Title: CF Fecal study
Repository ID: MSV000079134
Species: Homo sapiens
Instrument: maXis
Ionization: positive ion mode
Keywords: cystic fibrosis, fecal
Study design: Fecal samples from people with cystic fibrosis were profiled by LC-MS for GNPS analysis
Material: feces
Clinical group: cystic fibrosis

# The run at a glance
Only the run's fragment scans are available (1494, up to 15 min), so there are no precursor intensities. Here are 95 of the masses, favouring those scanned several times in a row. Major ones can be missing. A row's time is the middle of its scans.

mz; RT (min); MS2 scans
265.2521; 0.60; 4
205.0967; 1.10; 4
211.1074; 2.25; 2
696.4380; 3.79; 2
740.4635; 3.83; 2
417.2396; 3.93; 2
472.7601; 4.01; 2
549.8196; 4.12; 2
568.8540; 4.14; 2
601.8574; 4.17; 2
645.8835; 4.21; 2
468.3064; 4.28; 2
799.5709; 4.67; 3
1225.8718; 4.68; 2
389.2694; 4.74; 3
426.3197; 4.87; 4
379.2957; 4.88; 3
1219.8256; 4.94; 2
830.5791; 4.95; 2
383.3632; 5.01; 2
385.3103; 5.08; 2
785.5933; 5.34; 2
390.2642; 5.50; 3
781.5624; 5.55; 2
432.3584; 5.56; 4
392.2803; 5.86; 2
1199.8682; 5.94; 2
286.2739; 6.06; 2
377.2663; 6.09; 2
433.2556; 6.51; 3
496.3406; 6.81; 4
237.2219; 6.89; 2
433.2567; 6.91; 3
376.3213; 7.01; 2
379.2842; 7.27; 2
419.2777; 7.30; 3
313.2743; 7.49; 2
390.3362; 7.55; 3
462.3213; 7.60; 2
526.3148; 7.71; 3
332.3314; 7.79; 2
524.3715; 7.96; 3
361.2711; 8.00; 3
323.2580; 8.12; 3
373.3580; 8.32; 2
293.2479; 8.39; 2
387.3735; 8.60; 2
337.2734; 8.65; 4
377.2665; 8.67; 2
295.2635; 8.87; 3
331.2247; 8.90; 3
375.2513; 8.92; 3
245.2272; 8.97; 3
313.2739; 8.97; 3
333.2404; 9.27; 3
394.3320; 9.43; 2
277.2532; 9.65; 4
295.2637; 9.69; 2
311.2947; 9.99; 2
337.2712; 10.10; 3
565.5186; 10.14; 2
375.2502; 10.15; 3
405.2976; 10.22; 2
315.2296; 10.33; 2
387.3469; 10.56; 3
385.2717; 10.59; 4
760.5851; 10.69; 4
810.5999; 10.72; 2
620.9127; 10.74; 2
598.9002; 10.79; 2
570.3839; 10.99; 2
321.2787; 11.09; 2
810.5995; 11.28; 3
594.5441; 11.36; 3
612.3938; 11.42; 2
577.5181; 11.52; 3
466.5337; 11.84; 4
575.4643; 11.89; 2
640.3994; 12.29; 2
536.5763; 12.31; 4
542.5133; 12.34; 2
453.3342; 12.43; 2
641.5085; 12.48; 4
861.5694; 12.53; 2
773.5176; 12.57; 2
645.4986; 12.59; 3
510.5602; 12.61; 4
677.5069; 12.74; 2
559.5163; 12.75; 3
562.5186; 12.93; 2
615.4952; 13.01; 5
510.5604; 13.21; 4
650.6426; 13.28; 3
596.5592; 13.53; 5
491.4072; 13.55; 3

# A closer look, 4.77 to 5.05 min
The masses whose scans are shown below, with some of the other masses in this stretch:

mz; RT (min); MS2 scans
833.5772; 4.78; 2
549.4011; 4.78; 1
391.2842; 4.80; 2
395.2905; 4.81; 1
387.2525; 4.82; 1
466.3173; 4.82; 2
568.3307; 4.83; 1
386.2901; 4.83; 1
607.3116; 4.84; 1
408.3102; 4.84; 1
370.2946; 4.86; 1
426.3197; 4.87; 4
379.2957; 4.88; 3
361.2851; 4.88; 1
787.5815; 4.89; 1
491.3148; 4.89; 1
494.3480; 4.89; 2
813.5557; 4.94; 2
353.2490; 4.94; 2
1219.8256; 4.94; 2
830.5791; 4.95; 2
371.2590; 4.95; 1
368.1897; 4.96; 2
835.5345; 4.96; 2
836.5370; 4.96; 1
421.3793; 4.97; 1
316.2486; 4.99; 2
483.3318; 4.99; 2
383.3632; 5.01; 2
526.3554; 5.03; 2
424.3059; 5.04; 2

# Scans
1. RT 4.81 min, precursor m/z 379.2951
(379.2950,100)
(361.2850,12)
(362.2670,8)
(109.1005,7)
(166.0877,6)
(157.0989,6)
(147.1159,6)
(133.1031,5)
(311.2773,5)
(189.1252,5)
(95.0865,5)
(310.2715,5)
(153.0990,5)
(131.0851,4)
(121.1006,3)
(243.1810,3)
Tentative composition C22H39N2O3+. (p = 0.89).
Ranked candidates for C22H38N2O3 [M+H]+: [CH2-][NH2+]C(C)(C)C1CCC(C)(C2CCC(C)(NC=O)C3CCC(C)=CC32O)O1: 15%; CNC1(C)CCC(C2(C)CCC(C(C)(C)NC=O)O2)C2(O)C=C(C)CCC12: 14%; CC12CCC(O)CC1CCC1C2CCC2(C)C(C=NOCCN)CCC12O: 10%; something else: 61%
Peak formulas, by exact mass: 379.2950 precursor; 362.2670 C22H36NO3+; 361.2850 C22H37N2O2+; 310.2715 C19H36NO2+; 147.1159 C11H15+; 131.0851 C10H11+; 121.1006 C9H13+; 109.1005 C8H13+

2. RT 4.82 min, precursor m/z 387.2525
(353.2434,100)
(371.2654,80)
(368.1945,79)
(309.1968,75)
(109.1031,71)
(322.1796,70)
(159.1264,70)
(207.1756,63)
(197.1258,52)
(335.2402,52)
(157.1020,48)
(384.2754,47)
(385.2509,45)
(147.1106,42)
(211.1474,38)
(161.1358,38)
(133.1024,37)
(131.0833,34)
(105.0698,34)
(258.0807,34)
Tentative composition C24H35O4+.

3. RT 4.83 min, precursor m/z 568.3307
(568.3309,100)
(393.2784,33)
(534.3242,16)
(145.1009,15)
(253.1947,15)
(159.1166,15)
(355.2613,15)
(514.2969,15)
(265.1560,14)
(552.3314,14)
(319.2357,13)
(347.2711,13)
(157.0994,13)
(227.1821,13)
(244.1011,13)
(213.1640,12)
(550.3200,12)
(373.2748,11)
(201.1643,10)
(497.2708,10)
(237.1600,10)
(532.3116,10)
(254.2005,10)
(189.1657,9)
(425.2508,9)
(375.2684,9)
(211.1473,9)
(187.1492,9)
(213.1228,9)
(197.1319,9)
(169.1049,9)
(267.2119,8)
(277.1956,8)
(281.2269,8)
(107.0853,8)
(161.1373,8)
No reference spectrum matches. Formula: undetermined. Precursor loses H2O to 550.3200, 2 H2O to 532.3116, 3 H2O to 514.2969. By mass alone: 159.1166 C12H15+, 145.1009 C11H13+, 107.0853 C8H11+.

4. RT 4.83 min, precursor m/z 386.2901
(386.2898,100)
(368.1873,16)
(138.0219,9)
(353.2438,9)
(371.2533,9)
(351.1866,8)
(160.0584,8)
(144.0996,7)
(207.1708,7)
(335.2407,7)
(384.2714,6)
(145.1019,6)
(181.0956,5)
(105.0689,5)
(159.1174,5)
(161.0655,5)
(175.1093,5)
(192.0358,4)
Tentative composition C21H40NO5+. This scan alone may not settle the call.

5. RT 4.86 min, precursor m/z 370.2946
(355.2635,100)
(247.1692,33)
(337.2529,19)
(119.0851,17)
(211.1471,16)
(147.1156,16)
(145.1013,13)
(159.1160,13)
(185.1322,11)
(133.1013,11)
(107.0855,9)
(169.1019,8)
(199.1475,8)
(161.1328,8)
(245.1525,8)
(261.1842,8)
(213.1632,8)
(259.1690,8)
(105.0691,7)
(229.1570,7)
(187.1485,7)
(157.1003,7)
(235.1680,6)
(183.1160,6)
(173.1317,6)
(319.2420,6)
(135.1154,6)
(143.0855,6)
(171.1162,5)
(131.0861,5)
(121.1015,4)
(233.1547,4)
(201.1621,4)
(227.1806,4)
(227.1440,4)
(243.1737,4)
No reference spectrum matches. Formula: undetermined. By mass alone: 169.1019 C13H13+, 161.1328 C12H17+, 159.1160 C12H15+, 157.1003 C12H13+, 145.1013 C11H13+, 143.0855 C11H11+, 133.1013 C10H13+, 131.0861 C10H11+, 119.0851 C9H11+, 107.0855 C8H11+, 105.0691 C8H9+.

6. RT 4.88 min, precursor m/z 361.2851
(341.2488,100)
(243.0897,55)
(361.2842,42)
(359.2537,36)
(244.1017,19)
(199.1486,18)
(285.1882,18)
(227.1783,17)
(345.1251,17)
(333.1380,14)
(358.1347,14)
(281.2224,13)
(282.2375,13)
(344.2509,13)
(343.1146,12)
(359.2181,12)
Tentative composition C22H37N2O2+. Another ion of the same compound would help confirm this.

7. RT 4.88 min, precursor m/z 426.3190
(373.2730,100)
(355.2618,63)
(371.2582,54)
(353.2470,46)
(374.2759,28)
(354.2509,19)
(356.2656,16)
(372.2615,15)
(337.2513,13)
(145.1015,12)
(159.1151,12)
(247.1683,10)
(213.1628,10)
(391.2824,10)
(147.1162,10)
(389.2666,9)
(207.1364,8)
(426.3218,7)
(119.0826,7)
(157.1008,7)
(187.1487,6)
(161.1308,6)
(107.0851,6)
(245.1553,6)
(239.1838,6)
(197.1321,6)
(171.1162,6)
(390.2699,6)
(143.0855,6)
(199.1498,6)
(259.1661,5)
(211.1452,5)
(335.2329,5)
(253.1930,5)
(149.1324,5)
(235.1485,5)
[M+NH4]+ of C24H40O5; probably cholic acid, CC(CCC(=O)O)C1CCC2C3C(O)CC4CC(O)CCC4(C)C3CC(O)C12C or a near isomer. Some main peaks are unassigned, so the spectrum may be mixed.

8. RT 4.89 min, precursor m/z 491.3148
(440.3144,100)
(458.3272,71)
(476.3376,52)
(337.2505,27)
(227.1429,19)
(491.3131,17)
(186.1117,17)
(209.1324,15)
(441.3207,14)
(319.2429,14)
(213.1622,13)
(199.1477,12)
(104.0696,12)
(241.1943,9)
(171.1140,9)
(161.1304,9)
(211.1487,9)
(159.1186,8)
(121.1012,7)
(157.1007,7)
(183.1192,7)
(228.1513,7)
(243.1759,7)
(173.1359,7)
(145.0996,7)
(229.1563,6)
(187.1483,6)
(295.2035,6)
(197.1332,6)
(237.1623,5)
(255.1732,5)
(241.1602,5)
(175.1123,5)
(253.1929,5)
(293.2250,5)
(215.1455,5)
Tentative composition C30H44NaO4+. Another ion of the same compound would help confirm this. Some main peaks are unassigned, so the spectrum may be mixed.

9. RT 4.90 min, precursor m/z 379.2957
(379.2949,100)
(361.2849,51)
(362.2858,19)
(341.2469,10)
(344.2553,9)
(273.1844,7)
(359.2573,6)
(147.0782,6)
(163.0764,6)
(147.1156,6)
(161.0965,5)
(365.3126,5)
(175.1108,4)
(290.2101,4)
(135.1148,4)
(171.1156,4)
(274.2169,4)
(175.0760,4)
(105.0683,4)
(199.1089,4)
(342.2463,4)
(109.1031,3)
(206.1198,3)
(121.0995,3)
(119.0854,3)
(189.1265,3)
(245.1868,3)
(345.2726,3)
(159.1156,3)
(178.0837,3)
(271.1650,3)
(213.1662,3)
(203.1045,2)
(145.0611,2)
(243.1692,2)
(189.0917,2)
Tentative composition C22H39N2O3+.

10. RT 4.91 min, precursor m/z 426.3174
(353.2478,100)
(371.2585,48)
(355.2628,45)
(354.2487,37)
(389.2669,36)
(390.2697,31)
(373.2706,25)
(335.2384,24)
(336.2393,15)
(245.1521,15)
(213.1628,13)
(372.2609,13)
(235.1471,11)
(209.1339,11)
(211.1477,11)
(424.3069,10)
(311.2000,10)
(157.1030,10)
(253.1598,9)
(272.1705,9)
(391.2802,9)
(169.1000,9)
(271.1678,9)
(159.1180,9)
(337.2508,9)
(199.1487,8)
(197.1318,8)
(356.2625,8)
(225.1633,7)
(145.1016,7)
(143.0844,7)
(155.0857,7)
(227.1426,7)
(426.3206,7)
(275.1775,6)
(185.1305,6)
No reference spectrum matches. Formula: undetermined. By mass alone: 155.0857 C12H11+, 145.1016 C11H13+.

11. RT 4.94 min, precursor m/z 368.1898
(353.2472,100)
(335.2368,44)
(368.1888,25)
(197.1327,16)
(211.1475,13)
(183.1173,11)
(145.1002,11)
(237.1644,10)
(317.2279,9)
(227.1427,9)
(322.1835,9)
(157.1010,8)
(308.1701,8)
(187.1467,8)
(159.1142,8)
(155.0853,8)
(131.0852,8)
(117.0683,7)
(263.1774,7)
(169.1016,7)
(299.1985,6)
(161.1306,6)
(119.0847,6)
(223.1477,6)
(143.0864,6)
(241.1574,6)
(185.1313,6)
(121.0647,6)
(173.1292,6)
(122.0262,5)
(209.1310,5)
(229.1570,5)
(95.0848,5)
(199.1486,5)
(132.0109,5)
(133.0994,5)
Composition C19H30NO4S+; not identified further. This scan alone may not settle the call. Some main peaks are unassigned, so the spectrum may be mixed.

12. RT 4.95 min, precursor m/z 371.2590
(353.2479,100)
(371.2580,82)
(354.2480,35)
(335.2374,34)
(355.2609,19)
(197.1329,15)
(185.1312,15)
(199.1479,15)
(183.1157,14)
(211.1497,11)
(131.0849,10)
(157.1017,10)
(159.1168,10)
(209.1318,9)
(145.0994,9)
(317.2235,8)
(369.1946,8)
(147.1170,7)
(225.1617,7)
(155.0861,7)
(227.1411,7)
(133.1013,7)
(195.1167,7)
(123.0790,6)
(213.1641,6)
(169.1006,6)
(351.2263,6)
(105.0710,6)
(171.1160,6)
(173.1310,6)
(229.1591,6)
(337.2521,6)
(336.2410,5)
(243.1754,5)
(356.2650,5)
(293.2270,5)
C24H35O3+; most likely C24H38O5 as [M+H-2H2O]+. No structure assigned. (p = 0.72). Likely class: Steroids and steroid derivatives.
Ranked candidates: 7-Ketodeoxycholic acid, CC(CCC(=O)O)C1CCC2C3C(=O)CC4CC(O)CCC4(C)C3CC(O)C12C as [M+H-2H2O]+: 16%; 3-Oxo-5beta-chola-7,9(11)-dien-24-oic Acid, CC(CCC(=O)O)C1CCC2C3=CCC4CC(=O)CCC4(C)C3=CCC21C as [M+H]+: 3%; something else: 81%
Peak formulas, by exact mass: 371.2580 precursor; 353.2479 C24H33O2+; 335.2374 C24H31O+; 293.2270 C22H29+; 243.1754 C17H23O+; 229.1591 C16H21O+; 213.1641 C16H21+; 209.1318 C16H17+; 199.1479 C15H19+; 197.1329 C15H17+; 195.1167 C15H15+; 185.1312 C14H17+; 183.1157 C14H15+; 173.1310 C13H17+; 171.1160 C13H15+; 169.1006 C13H13+; 159.1168 C12H15+; 157.1017 C12H13+; 155.0861 C12H11+; 147.1170 C11H15+; 133.1013 C10H13+; 131.0849 C10H11+

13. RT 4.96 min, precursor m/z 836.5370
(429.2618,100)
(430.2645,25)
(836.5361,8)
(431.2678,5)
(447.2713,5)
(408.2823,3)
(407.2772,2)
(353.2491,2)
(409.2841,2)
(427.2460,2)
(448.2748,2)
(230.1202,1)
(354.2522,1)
Composition C48H76NaO10+; not identified further. What was isolated is the M+1 isotope of that ion. (p = 0.97)

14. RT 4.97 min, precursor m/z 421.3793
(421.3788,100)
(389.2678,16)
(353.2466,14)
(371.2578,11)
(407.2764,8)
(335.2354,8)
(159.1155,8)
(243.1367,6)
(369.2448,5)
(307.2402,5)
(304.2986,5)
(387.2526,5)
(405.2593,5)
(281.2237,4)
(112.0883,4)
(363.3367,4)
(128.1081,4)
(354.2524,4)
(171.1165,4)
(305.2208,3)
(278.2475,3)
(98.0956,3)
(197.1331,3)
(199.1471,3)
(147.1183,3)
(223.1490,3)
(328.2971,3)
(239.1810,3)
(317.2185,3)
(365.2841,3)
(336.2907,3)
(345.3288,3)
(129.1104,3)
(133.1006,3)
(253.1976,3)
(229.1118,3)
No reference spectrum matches. Formula: undetermined. By mass alone: 171.1165 C13H15+, 133.1006 C10H13+, 98.0956 C6H12N+.

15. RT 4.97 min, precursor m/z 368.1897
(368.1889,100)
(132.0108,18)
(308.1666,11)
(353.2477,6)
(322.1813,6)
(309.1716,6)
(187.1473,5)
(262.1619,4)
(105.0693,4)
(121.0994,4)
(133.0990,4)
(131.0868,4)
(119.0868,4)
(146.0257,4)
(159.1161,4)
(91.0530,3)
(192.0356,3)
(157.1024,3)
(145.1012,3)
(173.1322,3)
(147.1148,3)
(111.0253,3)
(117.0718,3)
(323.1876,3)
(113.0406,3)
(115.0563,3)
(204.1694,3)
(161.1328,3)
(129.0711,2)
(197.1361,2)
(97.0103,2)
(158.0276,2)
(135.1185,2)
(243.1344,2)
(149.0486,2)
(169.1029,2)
C19H30NO4S+; most likely C19H29NO4S as [M+H]+. No structure assigned. (p = 0.85).
Peak formulas, by exact mass: 368.1889 precursor; 322.1813 C18H28NO2S+; 308.1666 C17H26NO2S+; 262.1619 C16H24NS+; 197.1361 C12H21S+; 187.1473 C14H19+; 173.1322 C13H17+; 161.1328 C12H17+; 159.1161 C12H15+; 158.0276 C6H8NO2S+; 146.0257 C5H8NO2S+; 145.1012 C11H13+; 132.0108 C4H6NO2S+; 111.0253 C6H7S+; 105.0693 C8H9+; 97.0103 C5H5S+; 91.0530 C7H7+

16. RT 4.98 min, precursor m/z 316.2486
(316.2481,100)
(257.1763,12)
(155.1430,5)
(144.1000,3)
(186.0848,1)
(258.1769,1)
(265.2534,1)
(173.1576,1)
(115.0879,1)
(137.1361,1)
Composition C17H34NO4+; not identified further. This scan alone may not settle the call.

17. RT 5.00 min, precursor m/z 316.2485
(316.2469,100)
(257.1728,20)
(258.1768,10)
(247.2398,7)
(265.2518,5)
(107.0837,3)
Tentative composition C17H34NO4+.

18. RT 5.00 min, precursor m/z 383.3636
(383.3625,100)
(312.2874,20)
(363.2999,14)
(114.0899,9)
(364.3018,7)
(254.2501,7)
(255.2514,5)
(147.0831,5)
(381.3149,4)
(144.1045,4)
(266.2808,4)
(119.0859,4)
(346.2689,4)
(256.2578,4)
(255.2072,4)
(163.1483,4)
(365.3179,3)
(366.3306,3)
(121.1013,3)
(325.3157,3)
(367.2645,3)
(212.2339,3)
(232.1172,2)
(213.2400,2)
Tentative composition C23H47N2O2+. This scan alone may not settle the call.

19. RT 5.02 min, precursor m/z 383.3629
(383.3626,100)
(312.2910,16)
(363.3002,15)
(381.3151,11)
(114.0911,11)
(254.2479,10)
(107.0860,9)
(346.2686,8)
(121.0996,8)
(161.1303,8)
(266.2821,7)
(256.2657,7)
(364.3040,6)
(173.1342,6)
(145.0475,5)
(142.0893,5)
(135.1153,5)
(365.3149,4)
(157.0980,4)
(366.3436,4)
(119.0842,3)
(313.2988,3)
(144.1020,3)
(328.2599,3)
Tentative composition C23H47N2O2+. This scan alone may not settle the call.

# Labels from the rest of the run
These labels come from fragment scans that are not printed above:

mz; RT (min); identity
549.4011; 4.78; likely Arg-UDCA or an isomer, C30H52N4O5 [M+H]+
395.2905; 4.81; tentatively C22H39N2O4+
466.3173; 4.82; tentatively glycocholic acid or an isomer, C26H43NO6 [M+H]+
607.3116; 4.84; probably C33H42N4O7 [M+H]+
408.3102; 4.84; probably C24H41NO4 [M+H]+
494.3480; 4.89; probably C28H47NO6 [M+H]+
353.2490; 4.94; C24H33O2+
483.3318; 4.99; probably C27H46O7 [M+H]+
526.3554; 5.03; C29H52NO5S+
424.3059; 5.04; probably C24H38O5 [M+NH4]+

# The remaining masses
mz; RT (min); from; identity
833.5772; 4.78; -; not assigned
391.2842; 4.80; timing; probably [M+H-H2O]+ of the molecule that gives 426.3197 (likely cholic acid or an isomer)
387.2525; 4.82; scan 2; tentatively C24H35O4+
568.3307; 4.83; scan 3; not assigned
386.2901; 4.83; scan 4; tentatively C21H40NO5+
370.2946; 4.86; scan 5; not assigned
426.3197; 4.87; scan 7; likely cholic acid or an isomer, C24H40O5 [M+NH4]+ (the spectrum may be mixed)
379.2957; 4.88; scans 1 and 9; tentatively C22H39N2O3+
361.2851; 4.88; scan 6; tentatively C22H37N2O2+
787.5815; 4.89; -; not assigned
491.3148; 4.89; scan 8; tentatively C30H44NaO4+ (the spectrum may be mixed)
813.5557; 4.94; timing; probably [2M+H]+ of the molecule that gives 371.2590 (C24H38O5)
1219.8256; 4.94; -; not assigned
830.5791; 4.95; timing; probably [2M+NH4]+ of the molecule that gives 371.2590 (C24H38O5)
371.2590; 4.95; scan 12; probably C24H38O5 [M+H-2H2O]+
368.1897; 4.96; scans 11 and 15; probably C19H29NO4S [M+H]+
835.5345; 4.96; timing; probably [2M+Na]+ of the molecule that gives 371.2590 (C24H38O5)
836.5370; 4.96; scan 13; perhaps an isotope peak of C48H76NaO10+
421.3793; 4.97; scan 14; not assigned
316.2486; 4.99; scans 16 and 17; probably C17H34NO4+
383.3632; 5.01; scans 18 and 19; tentatively C23H47N2O2+

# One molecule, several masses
- At 4.87 min, 2 masses probably come from one molecule, likely cholic acid or an isomer (C24H40O5): 426.3197 [M+NH4]+ and 391.2842 [M+H-H2O]+.
- At 4.95 min, 4 masses probably come from one molecule, C24H38O5: 371.2590 [M+H-2H2O]+, 813.5557 [2M+H]+, 835.5345 [2M+Na]+ and 830.5791 [2M+NH4]+.